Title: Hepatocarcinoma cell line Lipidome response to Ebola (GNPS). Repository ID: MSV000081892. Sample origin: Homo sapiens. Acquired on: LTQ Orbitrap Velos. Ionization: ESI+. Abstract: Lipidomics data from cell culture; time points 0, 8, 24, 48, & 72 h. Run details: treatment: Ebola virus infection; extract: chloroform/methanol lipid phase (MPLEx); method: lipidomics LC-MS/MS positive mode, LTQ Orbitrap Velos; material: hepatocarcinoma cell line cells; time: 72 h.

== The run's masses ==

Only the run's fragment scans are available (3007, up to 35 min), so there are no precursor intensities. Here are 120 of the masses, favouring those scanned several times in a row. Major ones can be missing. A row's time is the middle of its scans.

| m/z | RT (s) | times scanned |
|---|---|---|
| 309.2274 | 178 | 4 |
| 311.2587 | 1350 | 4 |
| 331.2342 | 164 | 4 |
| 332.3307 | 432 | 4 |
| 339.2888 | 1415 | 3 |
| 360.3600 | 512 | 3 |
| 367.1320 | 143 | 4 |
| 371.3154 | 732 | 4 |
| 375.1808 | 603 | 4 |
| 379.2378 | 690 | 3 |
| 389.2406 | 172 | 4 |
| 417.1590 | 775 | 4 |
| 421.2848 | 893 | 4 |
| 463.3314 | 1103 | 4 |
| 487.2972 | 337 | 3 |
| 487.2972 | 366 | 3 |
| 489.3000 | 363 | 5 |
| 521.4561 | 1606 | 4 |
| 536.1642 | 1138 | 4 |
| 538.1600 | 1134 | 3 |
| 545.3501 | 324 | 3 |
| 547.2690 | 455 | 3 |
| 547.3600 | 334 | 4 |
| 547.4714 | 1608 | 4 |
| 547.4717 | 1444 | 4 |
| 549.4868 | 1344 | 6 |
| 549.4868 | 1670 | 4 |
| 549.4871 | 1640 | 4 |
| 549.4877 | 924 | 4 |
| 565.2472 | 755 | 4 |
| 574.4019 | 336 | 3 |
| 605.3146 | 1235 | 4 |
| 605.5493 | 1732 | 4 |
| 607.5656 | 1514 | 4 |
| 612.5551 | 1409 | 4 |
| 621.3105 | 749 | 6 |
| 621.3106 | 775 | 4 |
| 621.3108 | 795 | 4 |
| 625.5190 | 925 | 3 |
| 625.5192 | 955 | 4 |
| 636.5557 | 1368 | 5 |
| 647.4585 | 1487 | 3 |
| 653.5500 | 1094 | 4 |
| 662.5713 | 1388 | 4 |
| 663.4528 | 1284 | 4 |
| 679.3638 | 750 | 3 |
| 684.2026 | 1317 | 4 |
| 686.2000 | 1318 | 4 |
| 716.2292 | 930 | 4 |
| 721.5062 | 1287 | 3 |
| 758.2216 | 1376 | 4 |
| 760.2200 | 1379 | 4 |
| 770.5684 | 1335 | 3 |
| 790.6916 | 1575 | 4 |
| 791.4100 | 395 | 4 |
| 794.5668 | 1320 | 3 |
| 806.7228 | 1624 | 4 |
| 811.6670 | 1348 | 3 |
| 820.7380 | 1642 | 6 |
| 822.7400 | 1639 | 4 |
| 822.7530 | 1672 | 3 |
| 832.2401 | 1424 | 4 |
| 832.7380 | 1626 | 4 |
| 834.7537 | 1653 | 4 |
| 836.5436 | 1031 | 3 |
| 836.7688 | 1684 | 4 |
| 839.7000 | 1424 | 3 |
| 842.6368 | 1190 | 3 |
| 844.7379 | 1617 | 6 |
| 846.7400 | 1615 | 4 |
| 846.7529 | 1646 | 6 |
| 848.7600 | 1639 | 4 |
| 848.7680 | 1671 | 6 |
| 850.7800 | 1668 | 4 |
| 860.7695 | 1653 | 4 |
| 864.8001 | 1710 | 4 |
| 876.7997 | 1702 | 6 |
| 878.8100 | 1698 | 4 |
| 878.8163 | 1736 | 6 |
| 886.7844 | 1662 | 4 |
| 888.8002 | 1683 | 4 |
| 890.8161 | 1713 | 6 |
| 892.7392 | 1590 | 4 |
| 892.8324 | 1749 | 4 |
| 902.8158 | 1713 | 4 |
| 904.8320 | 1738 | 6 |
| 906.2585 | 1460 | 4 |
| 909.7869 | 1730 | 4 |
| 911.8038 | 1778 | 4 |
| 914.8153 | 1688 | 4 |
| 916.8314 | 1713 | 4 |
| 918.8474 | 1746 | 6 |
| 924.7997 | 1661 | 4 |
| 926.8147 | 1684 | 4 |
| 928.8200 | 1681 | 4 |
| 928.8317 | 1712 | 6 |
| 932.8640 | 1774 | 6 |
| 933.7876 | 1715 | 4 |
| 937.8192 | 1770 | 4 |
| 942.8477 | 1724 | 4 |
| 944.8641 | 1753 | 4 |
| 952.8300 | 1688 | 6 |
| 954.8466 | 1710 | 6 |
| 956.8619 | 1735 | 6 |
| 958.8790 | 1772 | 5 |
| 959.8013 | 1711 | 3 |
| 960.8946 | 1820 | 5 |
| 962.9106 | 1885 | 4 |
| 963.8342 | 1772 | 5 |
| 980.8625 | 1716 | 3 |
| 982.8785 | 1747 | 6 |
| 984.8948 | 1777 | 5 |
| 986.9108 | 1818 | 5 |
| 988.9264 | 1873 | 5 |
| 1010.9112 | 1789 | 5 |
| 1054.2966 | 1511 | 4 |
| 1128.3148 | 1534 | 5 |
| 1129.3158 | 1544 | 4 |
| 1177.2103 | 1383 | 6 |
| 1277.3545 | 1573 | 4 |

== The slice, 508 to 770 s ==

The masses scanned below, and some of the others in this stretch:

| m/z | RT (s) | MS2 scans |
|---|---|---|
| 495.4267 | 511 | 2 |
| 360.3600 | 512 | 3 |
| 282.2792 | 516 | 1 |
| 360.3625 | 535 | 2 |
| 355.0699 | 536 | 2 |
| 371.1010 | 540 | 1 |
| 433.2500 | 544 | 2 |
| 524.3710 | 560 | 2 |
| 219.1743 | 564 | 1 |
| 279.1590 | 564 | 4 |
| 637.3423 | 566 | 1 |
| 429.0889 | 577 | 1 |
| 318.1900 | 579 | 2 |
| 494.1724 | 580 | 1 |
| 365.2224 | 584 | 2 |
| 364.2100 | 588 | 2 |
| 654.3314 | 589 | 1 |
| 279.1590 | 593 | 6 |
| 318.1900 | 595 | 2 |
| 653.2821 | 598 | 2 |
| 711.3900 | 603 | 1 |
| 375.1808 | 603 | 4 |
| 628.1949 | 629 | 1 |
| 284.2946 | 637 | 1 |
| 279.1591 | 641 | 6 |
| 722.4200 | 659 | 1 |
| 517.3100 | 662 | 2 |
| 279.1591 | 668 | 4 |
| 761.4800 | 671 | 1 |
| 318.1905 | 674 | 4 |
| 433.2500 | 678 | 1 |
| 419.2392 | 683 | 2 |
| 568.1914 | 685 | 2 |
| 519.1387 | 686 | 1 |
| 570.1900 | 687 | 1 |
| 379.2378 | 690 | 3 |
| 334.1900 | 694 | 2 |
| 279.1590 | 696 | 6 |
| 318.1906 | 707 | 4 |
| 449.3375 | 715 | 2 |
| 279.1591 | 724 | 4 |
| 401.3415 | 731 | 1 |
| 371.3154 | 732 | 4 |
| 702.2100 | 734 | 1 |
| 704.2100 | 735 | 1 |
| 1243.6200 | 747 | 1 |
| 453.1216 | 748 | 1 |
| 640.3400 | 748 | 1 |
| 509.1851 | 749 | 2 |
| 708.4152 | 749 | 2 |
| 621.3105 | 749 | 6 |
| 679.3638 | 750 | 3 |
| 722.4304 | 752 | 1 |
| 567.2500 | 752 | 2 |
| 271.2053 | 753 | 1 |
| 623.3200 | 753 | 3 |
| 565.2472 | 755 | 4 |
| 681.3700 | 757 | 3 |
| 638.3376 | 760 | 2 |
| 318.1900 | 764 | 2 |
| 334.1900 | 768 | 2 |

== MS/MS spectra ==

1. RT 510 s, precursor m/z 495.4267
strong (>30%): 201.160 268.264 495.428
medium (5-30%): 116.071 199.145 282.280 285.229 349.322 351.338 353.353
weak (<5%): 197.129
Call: Tentative formulas, best first: C28H55N4O3+ 0.71. Top candidate: [M+H]+ of C28H54N4O3. Under C28H55N4O3+: fragments: 353.353 C22H45N2O+, 351.338 C22H43N2O+, 349.322 C22H41N2O+, 285.229 C14H29N4O2+, 282.280 C18H36NO+, 268.264 C17H34NO+, 201.160 C10H21N2O2+, 199.145 C10H19N2O2+, 197.129 C10H17N2O2+, 116.071 C5H10NO2+.

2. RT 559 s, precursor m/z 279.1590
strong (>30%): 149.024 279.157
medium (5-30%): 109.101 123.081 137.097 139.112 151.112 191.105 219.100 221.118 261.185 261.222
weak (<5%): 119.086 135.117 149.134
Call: C16H23O4+; most likely C16H22O4 as [M+H]+. No structure assigned. Class: Benzene and substituted derivatives.
Peaks:
  109.101 = C8H13+
  119.086 = C9H11+
  123.081 = C8H11O+
  135.117 = C10H15+
  137.097 = C9H13O+
  139.112 = C9H15O+
  149.024 = C8H5O3+
  151.112 = C10H15O+
  221.118 = C13H17O3+ (C3H6O lost)
  279.157 = C16H23O4+ precursor

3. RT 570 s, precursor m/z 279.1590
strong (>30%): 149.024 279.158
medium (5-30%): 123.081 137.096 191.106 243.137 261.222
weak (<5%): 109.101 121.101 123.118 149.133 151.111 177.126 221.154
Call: The ion is C16H23O4+. Class: Benzene and substituted derivatives.
Peaks:
  109.101 = C8H13+
  121.101 = C9H13+
  123.081 = C8H11O+
  123.118 = C9H15+
  137.096 = C9H13O+
  149.024 = C8H5O3+
  149.133 = C11H17+
  151.111 = C10H15O+
  191.106 = C12H15O2+ (C4H8O2 lost)
  221.154 = C14H21O2+ (C2H2O2 lost)
  279.158 = C16H23O4+ precursor

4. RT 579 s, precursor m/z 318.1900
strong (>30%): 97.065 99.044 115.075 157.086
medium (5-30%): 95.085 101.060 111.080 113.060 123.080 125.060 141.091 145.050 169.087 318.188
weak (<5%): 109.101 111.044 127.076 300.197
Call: C15H28NO6+; most likely C15H24O6 as [M+NH4]+. No structure assigned.
Peaks:
  95.085 = C7H11+
  97.065 = C6H9O+
  99.044 = C5H7O2+
  101.060 = C5H9O2+
  109.101 = C8H13+
  111.044 = C6H7O2+
  111.080 = C7H11O+
  113.060 = C6H9O2+
  115.075 = C6H11O2+
  123.080 = C8H11O+
  125.060 = C7H9O2+
  127.076 = C7H11O2+
  141.091 = C8H13O2+
  145.050 = C6H9O4+
  157.086 = C8H13O3+
  169.087 = C9H13O3+
  318.188 = C15H28NO6+ precursor

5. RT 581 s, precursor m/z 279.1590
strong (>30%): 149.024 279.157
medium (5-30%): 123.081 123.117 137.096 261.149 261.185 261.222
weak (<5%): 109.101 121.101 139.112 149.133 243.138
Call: The ion is C16H23O4+. Class: Benzene and substituted derivatives.
Peaks:
  109.101 = C8H13+
  121.101 = C9H13+
  123.081 = C8H11O+
  123.117 = C9H15+
  137.096 = C9H13O+
  139.112 = C9H15O+
  149.024 = C8H5O3+
  149.133 = C11H17+
  243.138 = C16H19O2+ (2 H2O lost)
  261.149 = C16H21O3+ (H2O lost)
  279.157 = C16H23O4+ precursor

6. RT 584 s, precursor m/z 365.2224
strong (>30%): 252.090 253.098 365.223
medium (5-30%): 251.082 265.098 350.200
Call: C23H29N2O2+; most likely C23H28N2O2 as [M+H]+. No structure assigned. Class: Anthracenes.
Peaks:
  251.082 = C15H11N2O2+
  252.090 = C15H12N2O2+•
  253.098 = C15H13N2O2+
  265.098 = C16H13N2O2+
  350.200 = C22H26N2O2+•
  365.223 = C23H29N2O2+ precursor
Possible structures for C23H28N2O2 [M+H]+ (probability):
  1-(methylamino)-4-(octylamino)anthracene-9,10-dione, CCCCCCCCNc1ccc(NC)c2c1C(=O)c1ccccc1C2=O (0.48)
  1-(2-ethylhexylamino)-4-(methylamino)anthracene-9,10-dione, CCCCC(CC)CNc1ccc(NC)c2c1C(=O)c1ccccc1C2=O (0.03)
  not listed (0.49)

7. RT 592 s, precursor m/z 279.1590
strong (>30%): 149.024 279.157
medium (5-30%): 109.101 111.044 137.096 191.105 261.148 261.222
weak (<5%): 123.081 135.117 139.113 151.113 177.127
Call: C16H23O4+; most likely C16H22O4 as [M+H]+. No structure assigned. Class: Benzene and substituted derivatives.
Peaks:
  109.101 = C8H13+
  111.044 = C6H7O2+
  123.081 = C8H11O+
  135.117 = C10H15+
  137.096 = C9H13O+
  149.024 = C8H5O3+
  151.113 = C10H15O+
  177.127 = C12H17O+
  261.148 = C16H21O3+ (H2O lost)
  279.157 = C16H23O4+ precursor

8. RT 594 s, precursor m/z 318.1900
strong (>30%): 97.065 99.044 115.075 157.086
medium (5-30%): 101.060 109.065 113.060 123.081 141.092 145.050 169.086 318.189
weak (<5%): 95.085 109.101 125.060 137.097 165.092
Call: C15H28NO6+; most likely C15H24O6 as [M+NH4]+. No structure assigned.
Peaks:
  95.085 = C7H11+
  97.065 = C6H9O+
  99.044 = C5H7O2+
  101.060 = C5H9O2+
  109.065 = C7H9O+
  109.101 = C8H13+
  113.060 = C6H9O2+
  115.075 = C6H11O2+
  123.081 = C8H11O+
  125.060 = C7H9O2+
  137.097 = C9H13O+
  141.092 = C8H13O2+
  145.050 = C6H9O4+
  157.086 = C8H13O3+
  165.092 = C10H13O2+
  169.086 = C9H13O3+
  318.189 = C15H28NO6+ precursor

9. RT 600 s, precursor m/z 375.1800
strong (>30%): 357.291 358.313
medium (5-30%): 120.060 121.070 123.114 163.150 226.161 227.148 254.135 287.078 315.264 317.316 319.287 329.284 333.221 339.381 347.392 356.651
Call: The ion is C22H23N4O2+. A better scan would help confirm this. Much of the strong signal is not assigned to this ion.

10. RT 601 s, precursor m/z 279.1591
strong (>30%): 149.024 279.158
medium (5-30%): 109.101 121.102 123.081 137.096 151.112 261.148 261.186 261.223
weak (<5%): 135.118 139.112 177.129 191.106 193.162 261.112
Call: C16H23O4+; most likely C16H22O4 as [M+H]+. No structure assigned. Class: Benzene and substituted derivatives.
Peaks:
  109.101 = C8H13+
  121.102 = C9H13+
  123.081 = C8H11O+
  137.096 = C9H13O+
  139.112 = C9H15O+
  149.024 = C8H5O3+
  151.112 = C10H15O+
  279.158 = C16H23O4+ precursor
Possible structures for C16H22O4 [M+H]+ (probability):
  Dibutyl phthalate, CCCCOC(=O)c1ccccc1C(=O)OCCCC (0.07)
  Diisobutyl phthalate, CC(C)COC(=O)c1ccccc1C(=O)OCC(C)C (0.03)
  not listed (0.90)

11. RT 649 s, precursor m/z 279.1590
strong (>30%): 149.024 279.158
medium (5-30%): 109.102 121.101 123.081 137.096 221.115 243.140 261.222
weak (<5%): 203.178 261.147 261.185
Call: C16H23O4+; most likely C16H22O4 as [M+H]+. No structure assigned. Class: Benzene and substituted derivatives.
Peaks:
  109.102 = C8H13+
  121.101 = C9H13+
  123.081 = C8H11O+
  137.096 = C9H13O+
  149.024 = C8H5O3+
  279.158 = C16H23O4+ precursor
Possible structures for C16H22O4 [M+H]+ (probability):
  Dibutyl phthalate, CCCCOC(=O)c1ccccc1C(=O)OCCCC (0.11)
  Diisobutyl phthalate, CC(C)COC(=O)c1ccccc1C(=O)OCC(C)C (0.04)
  Octyl hydrogen phthalate, CCCCCCCCOC(=O)c1ccccc1C(=O)O (0.04)
  not listed (0.81)

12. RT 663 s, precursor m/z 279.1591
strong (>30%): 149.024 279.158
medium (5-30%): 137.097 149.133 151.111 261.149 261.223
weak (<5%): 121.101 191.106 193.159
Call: C16H23O4+; most likely C16H22O4 as [M+H]+. No structure assigned. Class: Benzene and substituted derivatives.
Peaks:
  121.101 = C9H13+
  137.097 = C9H13O+
  149.024 = C8H5O3+
  149.133 = C11H17+
  151.111 = C10H15O+
  191.106 = C12H15O2+ (C4H8O2 lost)
  193.159 = C13H21O+ (C3H2O3 lost)
  261.149 = C16H21O3+ (H2O lost)
  279.158 = C16H23O4+ precursor

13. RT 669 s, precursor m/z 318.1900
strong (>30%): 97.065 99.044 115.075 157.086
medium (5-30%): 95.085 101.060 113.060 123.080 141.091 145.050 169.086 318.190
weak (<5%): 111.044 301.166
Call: C15H28NO6+; most likely C15H24O6 as [M+NH4]+. No structure assigned.
Peaks:
  95.085 = C7H11+
  97.065 = C6H9O+
  99.044 = C5H7O2+
  101.060 = C5H9O2+
  111.044 = C6H7O2+
  113.060 = C6H9O2+
  115.075 = C6H11O2+
  123.080 = C8H11O+
  141.091 = C8H13O2+
  145.050 = C6H9O4+
  157.086 = C8H13O3+
  169.086 = C9H13O3+
  301.166 = C15H25O6+ (NH3 lost)
  318.190 = C15H28NO6+ precursor

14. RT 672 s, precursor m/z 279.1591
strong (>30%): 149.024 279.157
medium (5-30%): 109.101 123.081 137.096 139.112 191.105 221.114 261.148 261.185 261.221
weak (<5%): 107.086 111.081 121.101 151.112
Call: C16H23O4+; most likely C16H22O4 as [M+H]+. No structure assigned. Class: Benzene and substituted derivatives.
Peaks:
  107.086 = C8H11+
  109.101 = C8H13+
  111.081 = C7H11O+
  121.101 = C9H13+
  123.081 = C8H11O+
  137.096 = C9H13O+
  139.112 = C9H15O+
  149.024 = C8H5O3+
  151.112 = C10H15O+
  279.157 = C16H23O4+ precursor
Possible structures for C16H22O4 [M+H]+ (probability):
  Dibutyl phthalate, CCCCOC(=O)c1ccccc1C(=O)OCCCC (0.11)
  Octyl hydrogen phthalate, CCCCCCCCOC(=O)c1ccccc1C(=O)O (0.03)
  not listed (0.86)

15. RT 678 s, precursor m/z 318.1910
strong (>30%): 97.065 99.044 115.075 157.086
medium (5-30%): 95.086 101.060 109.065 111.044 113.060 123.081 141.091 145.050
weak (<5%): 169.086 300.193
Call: C15H28NO6+; most likely C15H24O6 as [M+NH4]+. No structure assigned.
Peaks:
  95.086 = C7H11+
  97.065 = C6H9O+
  99.044 = C5H7O2+
  101.060 = C5H9O2+
  109.065 = C7H9O+
  111.044 = C6H7O2+
  113.060 = C6H9O2+
  115.075 = C6H11O2+
  123.081 = C8H11O+
  141.091 = C8H13O2+
  145.050 = C6H9O4+
  157.086 = C8H13O3+
  169.086 = C9H13O3+

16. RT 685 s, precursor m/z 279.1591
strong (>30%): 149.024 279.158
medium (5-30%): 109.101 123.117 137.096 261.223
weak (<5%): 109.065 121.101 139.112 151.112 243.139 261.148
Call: C16H23O4+; most likely C16H22O4 as [M+H]+. No structure assigned. Class: Benzene and substituted derivatives.
Peaks:
  109.065 = C7H9O+
  109.101 = C8H13+
  121.101 = C9H13+
  123.117 = C9H15+
  137.096 = C9H13O+
  139.112 = C9H15O+
  149.024 = C8H5O3+
  151.112 = C10H15O+
  279.158 = C16H23O4+ precursor

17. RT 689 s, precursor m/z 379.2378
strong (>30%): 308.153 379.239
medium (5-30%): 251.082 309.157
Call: C24H31N2O2+; most likely C24H30N2O2 as [M+H]+. No structure assigned. Class: Anthracenes.
Peaks:
  251.082 = C15H11N2O2+
  308.153 = C19H20N2O2+•
  379.239 = C24H31N2O2+ precursor
Possible structures for C24H30N2O2 [M+H]+ (probability):
  1,4-bis(pentylamino)anthracene-9,10-dione, CCCCCNc1ccc(NCCCCC)c2c1C(=O)c1ccccc1C2=O (0.18)
  CCCCNc1ccc(N(C)CCC(C)C)c2c1C(=O)c1ccccc1C2=O (in silico) (0.09)
  1,4-bis(3-methylbutylamino)anthracene-9,10-dione, CC(C)CCNc1ccc(NCCC(C)C)c2c1C(=O)c1ccccc1C2=O (0.07)
  CCCCCNc1ccc(NCCC(C)C)c2c1C(=O)c1ccccc1C2=O (in silico) (0.03)
  not listed (0.63)

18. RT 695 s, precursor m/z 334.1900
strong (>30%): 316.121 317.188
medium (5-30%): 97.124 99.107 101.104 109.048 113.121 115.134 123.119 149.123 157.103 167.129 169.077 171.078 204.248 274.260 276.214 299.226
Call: By mass alone: 167.129 C8H15N4+.

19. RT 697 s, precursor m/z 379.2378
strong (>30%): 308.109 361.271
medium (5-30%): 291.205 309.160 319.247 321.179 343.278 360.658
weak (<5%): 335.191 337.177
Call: The ion is C24H31N2O2+. A better scan would help confirm this. Much of the strong signal is not assigned to this ion.

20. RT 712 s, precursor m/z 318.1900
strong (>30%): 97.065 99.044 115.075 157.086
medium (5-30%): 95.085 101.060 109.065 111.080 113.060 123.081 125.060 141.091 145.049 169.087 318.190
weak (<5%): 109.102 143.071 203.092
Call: C15H28NO6+; most likely C15H24O6 as [M+NH4]+. No structure assigned.
Peaks:
  95.085 = C7H11+
  97.065 = C6H9O+
  99.044 = C5H7O2+
  101.060 = C5H9O2+
  109.065 = C7H9O+
  109.102 = C8H13+
  111.080 = C7H11O+
  113.060 = C6H9O2+
  115.075 = C6H11O2+
  123.081 = C8H11O+
  125.060 = C7H9O2+
  141.091 = C8H13O2+
  143.071 = C7H11O3+
  145.049 = C6H9O4+
  157.086 = C8H13O3+
  169.087 = C9H13O3+
  203.092 = C9H15O5+
  318.190 = C15H28NO6+ precursor

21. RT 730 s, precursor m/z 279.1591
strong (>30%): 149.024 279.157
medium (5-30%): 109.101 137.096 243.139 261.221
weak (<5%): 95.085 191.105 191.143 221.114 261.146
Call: C16H23O4+; most likely C16H22O4 as [M+H]+. No structure assigned. Class: Benzene and substituted derivatives.
Peaks:
  95.085 = C7H11+
  109.101 = C8H13+
  137.096 = C9H13O+
  149.024 = C8H5O3+
  191.143 = C13H19O+ (C3H4O3 lost)
  243.139 = C16H19O2+ (2 H2O lost)
  279.157 = C16H23O4+ precursor

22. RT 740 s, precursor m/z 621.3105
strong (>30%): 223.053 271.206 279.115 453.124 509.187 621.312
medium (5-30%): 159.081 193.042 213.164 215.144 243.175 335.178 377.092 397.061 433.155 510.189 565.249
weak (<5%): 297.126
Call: C33H51O7P2+; most likely C33H50O7P2 as [M+H]+. No structure assigned. Class: Benzene and substituted derivatives.
Peaks:
  159.081 = C11H11O+
  213.164 = C16H21+
  215.144 = C15H19O+
  223.053 = C11H12O3P+
  243.175 = C17H23O+
  271.206 = C19H27O+
  279.115 = C15H20O3P+
  297.126 = C15H22O4P+
  335.178 = C19H28O3P+
  377.092 = C15H23O7P2+
  397.061 = C17H19O7P2+
  433.155 = C19H31O7P2+
  453.124 = C21H27O7P2+
  509.187 = C25H35O7P2+
  565.249 = C29H43O7P2+ (C4H8 lost)
  621.312 = C33H51O7P2+ precursor

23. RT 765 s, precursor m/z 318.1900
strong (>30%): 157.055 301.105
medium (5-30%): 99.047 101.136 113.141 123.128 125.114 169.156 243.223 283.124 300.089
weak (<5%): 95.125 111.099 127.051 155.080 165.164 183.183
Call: The ion is C15H28NO6+. A better scan would help confirm this. Much of the strong signal is not assigned to this ion.

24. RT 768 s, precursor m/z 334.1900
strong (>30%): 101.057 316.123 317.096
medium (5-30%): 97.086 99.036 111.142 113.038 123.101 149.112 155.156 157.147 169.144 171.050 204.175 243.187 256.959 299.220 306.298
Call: By mass alone: 113.038 C9H5+.

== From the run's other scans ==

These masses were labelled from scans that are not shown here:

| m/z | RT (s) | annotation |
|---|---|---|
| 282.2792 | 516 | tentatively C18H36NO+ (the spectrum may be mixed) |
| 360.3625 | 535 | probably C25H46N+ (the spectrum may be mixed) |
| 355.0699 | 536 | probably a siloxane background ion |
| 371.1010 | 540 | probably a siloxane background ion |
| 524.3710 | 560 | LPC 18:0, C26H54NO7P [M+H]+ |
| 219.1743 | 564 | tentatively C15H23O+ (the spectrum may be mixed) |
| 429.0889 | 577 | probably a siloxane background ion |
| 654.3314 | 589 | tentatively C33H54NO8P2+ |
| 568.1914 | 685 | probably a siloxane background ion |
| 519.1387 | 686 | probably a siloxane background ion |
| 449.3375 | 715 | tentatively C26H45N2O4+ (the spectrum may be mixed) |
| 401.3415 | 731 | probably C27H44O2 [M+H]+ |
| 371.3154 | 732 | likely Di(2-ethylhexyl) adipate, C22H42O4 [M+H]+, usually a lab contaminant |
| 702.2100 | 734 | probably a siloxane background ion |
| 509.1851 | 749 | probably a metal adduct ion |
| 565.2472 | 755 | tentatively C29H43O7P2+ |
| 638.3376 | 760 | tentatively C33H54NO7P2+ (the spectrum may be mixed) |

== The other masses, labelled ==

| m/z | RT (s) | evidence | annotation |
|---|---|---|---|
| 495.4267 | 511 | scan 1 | unlabelled |
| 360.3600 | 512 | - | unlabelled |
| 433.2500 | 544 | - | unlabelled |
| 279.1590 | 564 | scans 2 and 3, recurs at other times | probably C16H22O4 [M+H]+ (perhaps background, or a peak's tail) |
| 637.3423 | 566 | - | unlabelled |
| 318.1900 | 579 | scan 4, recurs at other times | probably C15H24O6 [M+NH4]+ (perhaps background, or a peak's tail) |
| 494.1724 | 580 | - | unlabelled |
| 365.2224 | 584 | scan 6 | probably C23H28N2O2 [M+H]+ |
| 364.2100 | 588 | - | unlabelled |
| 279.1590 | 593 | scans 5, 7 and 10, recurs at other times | probably C16H22O4 [M+H]+ (perhaps background, or a peak's tail) |
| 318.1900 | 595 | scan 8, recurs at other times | probably C15H24O6 [M+NH4]+ (perhaps background, or a peak's tail) |
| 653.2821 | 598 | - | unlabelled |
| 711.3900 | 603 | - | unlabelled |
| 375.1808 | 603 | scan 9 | probably C22H23N4O2+ (the spectrum may be mixed) |
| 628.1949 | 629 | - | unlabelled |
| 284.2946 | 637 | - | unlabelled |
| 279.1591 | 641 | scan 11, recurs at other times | probably C16H22O4 [M+H]+ (perhaps background, or a peak's tail) |
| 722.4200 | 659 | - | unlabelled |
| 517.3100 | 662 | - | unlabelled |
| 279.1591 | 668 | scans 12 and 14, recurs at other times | probably C16H22O4 [M+H]+ (perhaps background, or a peak's tail) |
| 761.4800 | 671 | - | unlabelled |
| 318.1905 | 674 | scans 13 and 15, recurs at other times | probably C15H24O6 [M+NH4]+ (perhaps background, or a peak's tail) |
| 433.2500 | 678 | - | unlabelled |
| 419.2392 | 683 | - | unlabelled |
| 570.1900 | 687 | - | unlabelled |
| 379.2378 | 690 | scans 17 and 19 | probably C24H30N2O2 [M+H]+ |
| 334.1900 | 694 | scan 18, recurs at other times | unlabelled (perhaps background, or a peak's tail) |
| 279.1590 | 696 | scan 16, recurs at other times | probably C16H22O4 [M+H]+ (perhaps background, or a peak's tail) |
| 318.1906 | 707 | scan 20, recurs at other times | probably C15H24O6 [M+NH4]+ (perhaps background, or a peak's tail) |
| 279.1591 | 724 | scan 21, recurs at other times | probably C16H22O4 [M+H]+ (perhaps background, or a peak's tail) |
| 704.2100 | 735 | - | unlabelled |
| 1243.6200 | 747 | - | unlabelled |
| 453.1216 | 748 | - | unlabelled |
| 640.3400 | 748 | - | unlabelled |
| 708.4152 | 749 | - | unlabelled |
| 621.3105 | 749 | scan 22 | probably C33H50O7P2 [M+H]+ |
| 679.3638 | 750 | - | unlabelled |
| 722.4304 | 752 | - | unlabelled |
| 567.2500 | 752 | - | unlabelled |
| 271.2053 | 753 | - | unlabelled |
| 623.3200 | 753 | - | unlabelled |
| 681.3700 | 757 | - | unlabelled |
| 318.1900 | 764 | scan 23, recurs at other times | probably C15H28NO6+ (the spectrum may be mixed) (perhaps background, or a peak's tail) |
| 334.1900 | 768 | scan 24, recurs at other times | unlabelled (perhaps background, or a peak's tail) |